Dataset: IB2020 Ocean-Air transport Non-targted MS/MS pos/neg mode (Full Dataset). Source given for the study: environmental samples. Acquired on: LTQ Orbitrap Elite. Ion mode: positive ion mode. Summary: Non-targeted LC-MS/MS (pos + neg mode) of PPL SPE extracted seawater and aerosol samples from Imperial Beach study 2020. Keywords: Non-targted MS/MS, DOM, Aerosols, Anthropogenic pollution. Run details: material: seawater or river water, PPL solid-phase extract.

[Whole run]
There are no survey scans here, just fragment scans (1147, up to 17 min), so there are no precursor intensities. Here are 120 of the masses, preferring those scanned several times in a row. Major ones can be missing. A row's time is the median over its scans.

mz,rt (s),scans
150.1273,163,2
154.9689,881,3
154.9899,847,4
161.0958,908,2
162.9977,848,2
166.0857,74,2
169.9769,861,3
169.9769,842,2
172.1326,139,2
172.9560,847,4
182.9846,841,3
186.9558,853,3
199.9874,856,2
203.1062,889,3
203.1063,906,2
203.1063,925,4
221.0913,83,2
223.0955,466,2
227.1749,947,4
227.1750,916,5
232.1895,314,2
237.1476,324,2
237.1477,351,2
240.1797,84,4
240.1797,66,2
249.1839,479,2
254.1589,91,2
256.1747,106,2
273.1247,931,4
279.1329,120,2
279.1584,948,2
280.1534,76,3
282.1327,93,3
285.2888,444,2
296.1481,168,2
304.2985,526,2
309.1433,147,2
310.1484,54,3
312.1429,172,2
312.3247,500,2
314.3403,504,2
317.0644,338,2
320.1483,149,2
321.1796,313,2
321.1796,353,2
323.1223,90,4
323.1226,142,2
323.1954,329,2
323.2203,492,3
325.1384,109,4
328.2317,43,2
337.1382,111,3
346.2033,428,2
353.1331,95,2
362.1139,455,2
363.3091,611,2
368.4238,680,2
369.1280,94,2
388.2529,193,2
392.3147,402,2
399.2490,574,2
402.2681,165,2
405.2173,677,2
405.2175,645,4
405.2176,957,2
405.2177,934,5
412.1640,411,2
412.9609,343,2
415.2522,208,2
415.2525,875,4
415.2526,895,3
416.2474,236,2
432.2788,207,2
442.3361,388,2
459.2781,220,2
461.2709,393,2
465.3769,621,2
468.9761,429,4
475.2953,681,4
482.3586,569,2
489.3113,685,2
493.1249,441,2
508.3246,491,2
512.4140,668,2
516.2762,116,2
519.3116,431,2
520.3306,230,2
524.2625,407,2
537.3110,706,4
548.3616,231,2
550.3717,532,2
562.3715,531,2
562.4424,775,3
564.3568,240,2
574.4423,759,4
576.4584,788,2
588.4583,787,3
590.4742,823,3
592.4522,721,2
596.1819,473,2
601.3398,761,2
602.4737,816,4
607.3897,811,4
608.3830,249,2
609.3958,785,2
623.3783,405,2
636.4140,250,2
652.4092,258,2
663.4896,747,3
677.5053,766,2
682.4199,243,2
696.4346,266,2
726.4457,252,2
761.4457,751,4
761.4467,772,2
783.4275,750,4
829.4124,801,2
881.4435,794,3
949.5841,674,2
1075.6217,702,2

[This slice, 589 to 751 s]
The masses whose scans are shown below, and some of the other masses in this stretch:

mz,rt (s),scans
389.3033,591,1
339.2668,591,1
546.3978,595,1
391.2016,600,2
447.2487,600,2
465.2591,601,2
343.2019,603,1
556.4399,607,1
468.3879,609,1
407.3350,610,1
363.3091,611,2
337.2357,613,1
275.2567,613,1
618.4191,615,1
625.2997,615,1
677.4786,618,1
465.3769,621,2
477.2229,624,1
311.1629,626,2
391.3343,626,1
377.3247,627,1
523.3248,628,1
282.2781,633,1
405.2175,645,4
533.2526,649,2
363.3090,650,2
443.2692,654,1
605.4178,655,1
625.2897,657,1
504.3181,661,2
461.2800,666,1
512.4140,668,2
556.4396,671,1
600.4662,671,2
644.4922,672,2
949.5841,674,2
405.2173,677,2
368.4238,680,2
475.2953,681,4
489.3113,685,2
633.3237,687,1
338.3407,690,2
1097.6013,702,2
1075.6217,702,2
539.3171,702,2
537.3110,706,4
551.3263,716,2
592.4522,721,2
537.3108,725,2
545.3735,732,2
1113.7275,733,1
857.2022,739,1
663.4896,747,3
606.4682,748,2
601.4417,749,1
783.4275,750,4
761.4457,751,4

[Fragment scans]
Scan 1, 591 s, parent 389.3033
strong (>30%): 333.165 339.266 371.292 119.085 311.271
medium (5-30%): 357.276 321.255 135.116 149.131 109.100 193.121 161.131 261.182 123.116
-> The ion is C25H41O3+.
Fragment ions: 109.100 C8H13+ | 119.085 C9H11+ | 123.116 C9H15+ | 135.116 C10H15+ | 149.131 C11H17+ | 161.131 C12H17+ | 193.121 C12H17O2+ | 261.182 C17H25O2+ | 311.271 C23H35+ loss of C2H6O3 | 321.255 C24H33+ | 339.266 C24H35O+ | 357.276 C24H37O2+ loss of CH4O | 371.292 C25H39O2+ loss of H2O

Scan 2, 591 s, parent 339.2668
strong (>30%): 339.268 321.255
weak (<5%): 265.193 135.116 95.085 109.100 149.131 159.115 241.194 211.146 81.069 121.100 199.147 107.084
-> Ion formula probably C24H35O+.
Fragment ions: 81.069 C6H9+ | 95.085 C7H11+ | 107.084 C8H11+ | 109.100 C8H13+ | 121.100 C9H13+ | 135.116 C10H15+ | 149.131 C11H17+ | 159.115 C12H15+ | 199.147 C15H19+ | 241.194 C18H25+ loss of C6H10O | 265.193 C20H25+ loss of C4H10O | 321.255 C24H33+ loss of H2O | 339.268 C24H35O+ precursor

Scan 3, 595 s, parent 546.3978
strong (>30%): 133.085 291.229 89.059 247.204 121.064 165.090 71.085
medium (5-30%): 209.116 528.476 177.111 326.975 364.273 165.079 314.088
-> C29H56NO8+; most likely C29H52O8 as [M+NH4]+. No structure assigned. Likely class: Phenol ethers.
Fragment ions: 71.085 C5H11+ | 121.064 C8H9O+ | 165.090 C10H13O2+ | 209.116 C12H17O3+ | 247.204 C17H27O+ | 291.229 C19H31O2+
Chance of each structure for C29H52O8 [M+NH4]+: CCCCCCCCCc1ccc(OCCOCCOCCOCCOCCOCCOCCO)cc1: 0.38 | CC(C)CCCCCCc1ccc(OCCOCCOCCOCCOCCOCCOCCO)cc1: 0.05 | none of these: 0.57

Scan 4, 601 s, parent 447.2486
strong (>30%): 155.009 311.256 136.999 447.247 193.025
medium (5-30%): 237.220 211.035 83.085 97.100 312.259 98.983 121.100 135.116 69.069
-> Ion formula probably C22H40O7P+. Likely class: Glycerophospholipids.
Fragment ions: 69.069 C5H9+ | 83.085 C6H11+ | 97.100 C7H13+ | 98.983 H4O4P+ | 121.100 C9H13+ | 135.116 C10H15+ | 136.999 C3H6O4P+ | 155.009 C3H8O5P+ | 193.025 C6H10O5P+ | 211.035 C6H12O6P+ | 237.220 C16H29O+ | 311.256 C19H35O3+ | 447.247 C22H40O7P+ precursor

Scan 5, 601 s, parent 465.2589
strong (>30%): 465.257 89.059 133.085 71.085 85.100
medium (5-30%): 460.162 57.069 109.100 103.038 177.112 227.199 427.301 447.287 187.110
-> Ion formula probably C22H42O8P+. Another ion of the same compound would help confirm this.
Fragment ions: 57.069 C4H9+ | 71.085 C5H11+ | 85.100 C6H13+ | 89.059 C4H9O2+ | 103.038 C4H7O3+ | 109.100 C8H13+ | 133.085 C6H13O3+ | 177.112 C8H17O4+ | 187.110 C13H15O+ | 227.199 C14H27O2+ | 465.257 C22H42O8P+ precursor

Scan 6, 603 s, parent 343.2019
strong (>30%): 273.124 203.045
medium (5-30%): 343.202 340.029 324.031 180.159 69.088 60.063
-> C18H32O4P+; most likely C18H31O4P as [M+H]+. No structure assigned. Likely class: Organic phosphoric acids and derivatives. A better scan would help confirm this.
Fragment ions: 203.045 C8H12O4P+ | 273.124 C13H22O4P+ loss of C5H10 | 343.202 C18H32O4P+ precursor
Chance of each structure for C18H31O4P [M+H]+: CCC(C)(C)c1ccc(OP(=O)(OC)OC)c(C(C)(C)CC)c1 (in silico): 0.16 | none of these: 0.84

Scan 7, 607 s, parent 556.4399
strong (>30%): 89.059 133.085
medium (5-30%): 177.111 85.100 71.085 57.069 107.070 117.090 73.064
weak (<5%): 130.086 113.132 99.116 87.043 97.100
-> Tentatively Octaethylene glycol monododecyl ether, CCCCCCCCCCCCOCCOCCOCCOCCOCCOCCOCCOCCO or a related isomer (C28H58O9, [M+NH4]+). Likely class: Organooxygen compounds.
Fragment ions: 57.069 C4H9+ | 71.085 C5H11+ | 73.064 C4H9O+ | 85.100 C6H13+ | 89.059 C4H9O2+ | 99.116 C7H15+ | 107.070 C4H11O3+ | 113.132 C8H17+ | 117.090 C6H13O2+ | 133.085 C6H13O3+ | 177.111 C8H17O4+

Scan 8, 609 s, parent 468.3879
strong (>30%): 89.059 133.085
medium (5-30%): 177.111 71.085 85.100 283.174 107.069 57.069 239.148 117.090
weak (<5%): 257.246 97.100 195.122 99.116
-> Tentatively Hexaethylene glycol monododecyl ether, CCCCCCCCCCCCOCCOCCOCCOCCOCCOCCO or a related isomer (C24H50O7, [M+NH4]+). Likely class: Organooxygen compounds.
Fragment ions: 57.069 C4H9+ | 71.085 C5H11+ | 85.100 C6H13+ | 97.100 C7H13+ | 99.116 C7H15+ | 107.069 C4H11O3+ | 117.090 C6H13O2+ | 195.122 C8H19O5+ | 239.148 C10H23O6+ | 257.246 C16H33O2+ | 283.174 C12H27O7+

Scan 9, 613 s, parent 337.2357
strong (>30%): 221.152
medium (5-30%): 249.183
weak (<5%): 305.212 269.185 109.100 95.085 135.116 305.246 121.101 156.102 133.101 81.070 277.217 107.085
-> C20H33O4+; most likely C20H32O4 as [M+H]+. No structure assigned.
Fragment ions: 221.152 C14H21O2+ | 249.183 C16H25O2+ loss of C4H8O2

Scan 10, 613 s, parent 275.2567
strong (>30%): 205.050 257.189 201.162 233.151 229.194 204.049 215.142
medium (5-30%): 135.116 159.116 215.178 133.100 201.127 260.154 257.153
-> The ion is C16H35O3+. A better scan would help confirm this.

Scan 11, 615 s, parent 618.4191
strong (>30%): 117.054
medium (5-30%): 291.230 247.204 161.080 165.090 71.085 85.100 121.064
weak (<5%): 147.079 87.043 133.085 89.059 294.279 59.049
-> Tentatively CCCCCCCCCc1ccc(OCCOCCOCCOCCOCCOCCOCCOCC(=O)OC)cc1 or a related isomer (C32H56O10, [M+NH4]+). Likely class: Phenol ethers.
Fragment ions: 71.085 C5H11+ | 85.100 C6H13+ | 87.043 C4H7O2+ | 117.054 C5H9O3+ | 121.064 C8H9O+ | 133.085 C6H13O3+ | 147.079 C10H11O+ | 161.080 C7H13O4+ | 165.090 C10H13O2+ | 247.204 C17H27O+ | 291.230 C19H31O2+
Chance of each structure for C32H56O10 [M+NH4]+: CCCCCCCCCc1ccc(OCCOCCOCCOCCOCCOCCOCCOCC(=O)OC)cc1: 0.35 | CCCCCCCCCc1ccc(OCCOCCOCCOCCOCCOCCOCCOCCC(=O)O)cc1: 0.07 | none of these: 0.58

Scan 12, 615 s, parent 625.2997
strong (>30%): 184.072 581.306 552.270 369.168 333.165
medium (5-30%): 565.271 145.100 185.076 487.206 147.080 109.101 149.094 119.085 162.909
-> Small ions: 119.085 C9H11+, 109.101 C8H13+.

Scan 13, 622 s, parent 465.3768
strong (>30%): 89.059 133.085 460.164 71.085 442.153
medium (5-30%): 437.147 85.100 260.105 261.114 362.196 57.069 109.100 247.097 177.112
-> Tentatively CCCCCCCCCCCCCOCCOCCOCCOCCOCCOCCO or a related isomer (C25H52O7, [M+H]+). Likely class: Organooxygen compounds.
Fragment ions: 57.069 C4H9+ | 71.085 C5H11+ | 85.100 C6H13+ | 109.100 C8H13+
Chance of each structure for C25H52O7 [M+H]+: CCCCCCCCCCCCCOCCOCCOCCOCCOCCOCCO: 0.18 | none of these: 0.82

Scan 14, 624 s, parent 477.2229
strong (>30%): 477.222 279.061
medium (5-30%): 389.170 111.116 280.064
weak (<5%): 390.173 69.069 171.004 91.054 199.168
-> Tentatively CC(C)C(=O)OCC(C)(C)C(OC(=O)c1ccccc1C(=O)OCc1ccccc1)C(C)C or a related isomer (C27H34O6, [M+Na]+). Likely class: Benzene and substituted derivatives.
Fragment ions: 69.069 C5H9+ | 111.116 C8H15+ | 279.061 C15H12NaO4+ | 389.170 C23H26NaO4+ loss of C4H8O2 | 477.222 C27H34NaO6+ precursor

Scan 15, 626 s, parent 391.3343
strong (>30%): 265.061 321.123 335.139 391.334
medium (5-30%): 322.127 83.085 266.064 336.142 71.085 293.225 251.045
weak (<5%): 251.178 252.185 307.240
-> The ion is C29H43+. A better scan would help confirm this. Much of the strong signal is not assigned to this ion.

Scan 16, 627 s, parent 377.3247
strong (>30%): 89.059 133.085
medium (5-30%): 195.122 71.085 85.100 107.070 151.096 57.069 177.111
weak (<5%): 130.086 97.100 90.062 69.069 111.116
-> Tentatively 2-[2-[2-(2-tridecoxyethoxy)ethoxy]ethoxy]ethanol, CCCCCCCCCCCCCOCCOCCOCCOCCO or a related isomer (C21H44O5, [M+H]+). Likely class: Organooxygen compounds.
Fragment ions: 57.069 C4H9+ | 71.085 C5H11+ | 85.100 C6H13+ | 107.070 C4H11O3+ | 151.096 C6H15O4+ | 195.122 C8H19O5+

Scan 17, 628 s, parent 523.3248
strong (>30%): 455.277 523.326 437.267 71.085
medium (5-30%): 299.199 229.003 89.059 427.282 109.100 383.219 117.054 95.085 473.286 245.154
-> C29H47O8+; most likely C29H46O8 as [M+H]+. No structure assigned.
Fragment ions: 71.085 C5H11+ | 95.085 C7H11+ | 109.100 C8H13+ | 117.054 C5H9O3+ | 299.199 C20H27O2+ | 427.282 C27H39O4+ | 437.267 C28H37O4+ | 455.277 C28H39O5+ | 473.286 C28H41O6+ | 523.326 C29H47O8+ precursor

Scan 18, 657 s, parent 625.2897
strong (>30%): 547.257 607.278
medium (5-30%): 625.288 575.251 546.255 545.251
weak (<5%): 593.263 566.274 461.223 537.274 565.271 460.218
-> Neutral losses: H2O to 607.278. Candidate ion formulas, none certain: C25H45N4O14+, score 0.24.

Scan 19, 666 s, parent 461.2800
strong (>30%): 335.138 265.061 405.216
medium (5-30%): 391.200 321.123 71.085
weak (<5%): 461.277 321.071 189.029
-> Neutral losses: C4H8 to 405.216. Small ions: 71.085 C5H11+. Candidate ion formulas, none certain: C27H42O4P+, score 0.20.

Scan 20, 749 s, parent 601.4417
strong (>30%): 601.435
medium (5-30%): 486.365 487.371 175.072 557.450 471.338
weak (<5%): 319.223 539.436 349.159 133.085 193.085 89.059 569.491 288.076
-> Neutral losses: CO2 to 557.450. Small ions: 133.085 C6H13O3+, 89.059 C4H9O2+.

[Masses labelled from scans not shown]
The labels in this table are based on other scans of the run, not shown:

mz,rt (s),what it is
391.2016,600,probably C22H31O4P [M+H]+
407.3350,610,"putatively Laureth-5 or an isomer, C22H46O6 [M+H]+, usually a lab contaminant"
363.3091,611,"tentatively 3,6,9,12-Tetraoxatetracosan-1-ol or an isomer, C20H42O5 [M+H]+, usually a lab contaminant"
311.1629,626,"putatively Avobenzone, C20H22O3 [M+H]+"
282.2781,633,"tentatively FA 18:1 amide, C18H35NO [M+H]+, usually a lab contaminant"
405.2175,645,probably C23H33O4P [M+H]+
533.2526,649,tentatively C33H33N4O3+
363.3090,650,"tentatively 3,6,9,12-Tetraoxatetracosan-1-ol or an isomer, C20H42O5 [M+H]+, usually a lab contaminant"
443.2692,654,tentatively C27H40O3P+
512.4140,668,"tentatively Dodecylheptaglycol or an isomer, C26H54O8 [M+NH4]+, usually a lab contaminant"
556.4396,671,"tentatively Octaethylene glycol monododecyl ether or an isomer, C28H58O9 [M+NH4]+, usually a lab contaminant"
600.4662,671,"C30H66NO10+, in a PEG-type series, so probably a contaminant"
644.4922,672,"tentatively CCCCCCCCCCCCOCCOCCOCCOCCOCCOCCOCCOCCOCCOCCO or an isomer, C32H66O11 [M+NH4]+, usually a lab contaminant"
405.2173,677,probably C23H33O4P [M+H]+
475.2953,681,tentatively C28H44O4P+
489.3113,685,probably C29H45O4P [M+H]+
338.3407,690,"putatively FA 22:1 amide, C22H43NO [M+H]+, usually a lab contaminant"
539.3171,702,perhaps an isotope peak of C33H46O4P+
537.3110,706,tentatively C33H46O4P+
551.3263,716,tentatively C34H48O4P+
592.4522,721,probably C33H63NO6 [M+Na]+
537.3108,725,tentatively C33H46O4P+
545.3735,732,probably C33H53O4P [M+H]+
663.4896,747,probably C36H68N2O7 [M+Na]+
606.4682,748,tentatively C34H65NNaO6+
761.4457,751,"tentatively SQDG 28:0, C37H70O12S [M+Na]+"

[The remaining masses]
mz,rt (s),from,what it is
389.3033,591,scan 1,C25H41O3+
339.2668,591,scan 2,tentatively C24H35O+
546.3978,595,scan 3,probably C29H52O8 [M+NH4]+
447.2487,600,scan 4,tentatively C22H40O7P+
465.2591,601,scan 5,tentatively C22H42O8P+
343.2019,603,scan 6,probably C18H31O4P [M+H]+
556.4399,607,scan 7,"tentatively Octaethylene glycol monododecyl ether or an isomer, C28H58O9 [M+NH4]+, usually a lab contaminant"
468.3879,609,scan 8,"tentatively Hexaethylene glycol monododecyl ether or an isomer, C24H50O7 [M+NH4]+, usually a lab contaminant"
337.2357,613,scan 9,probably C20H32O4 [M+H]+
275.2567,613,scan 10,probably C16H35O3+
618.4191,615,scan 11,"tentatively CCCCCCCCCc1ccc(OCCOCCOCCOCCOCCOCCOCCOCC(=O)OC)cc1 or an isomer, C32H56O10 [M+NH4]+, usually a lab contaminant"
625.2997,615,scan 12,unlabelled
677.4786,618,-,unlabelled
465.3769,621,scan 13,"tentatively CCCCCCCCCCCCCOCCOCCOCCOCCOCCOCCO or an isomer, C25H52O7 [M+H]+, usually a lab contaminant"
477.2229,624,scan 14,"tentatively CC(C)C(=O)OCC(C)(C)C(OC(=O)c1ccccc1C(=O)OCc1ccccc1)C(C)C or an isomer, C27H34O6 [M+Na]+, usually a lab contaminant"
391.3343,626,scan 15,probably C29H43+ (the spectrum may be mixed)
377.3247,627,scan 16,"tentatively 2-[2-[2-(2-tridecoxyethoxy)ethoxy]ethoxy]ethanol or an isomer, C21H44O5 [M+H]+, usually a lab contaminant"
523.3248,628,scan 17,probably C29H46O8 [M+H]+
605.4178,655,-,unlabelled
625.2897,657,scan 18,unlabelled
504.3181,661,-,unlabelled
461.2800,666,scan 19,unlabelled
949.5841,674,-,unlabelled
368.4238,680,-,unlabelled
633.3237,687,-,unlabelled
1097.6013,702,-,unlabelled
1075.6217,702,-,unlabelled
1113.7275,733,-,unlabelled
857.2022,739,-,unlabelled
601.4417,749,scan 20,unlabelled
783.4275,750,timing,probably [M+2Na-H]+ of the molecule that gives 761.4457 (tentatively SQDG 28:0)

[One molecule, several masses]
- At 751 s, 2 masses probably come from one molecule, tentatively SQDG 28:0 (C37H70O12S): 761.4457 [M+Na]+ and 783.4275 [M+2Na-H]+.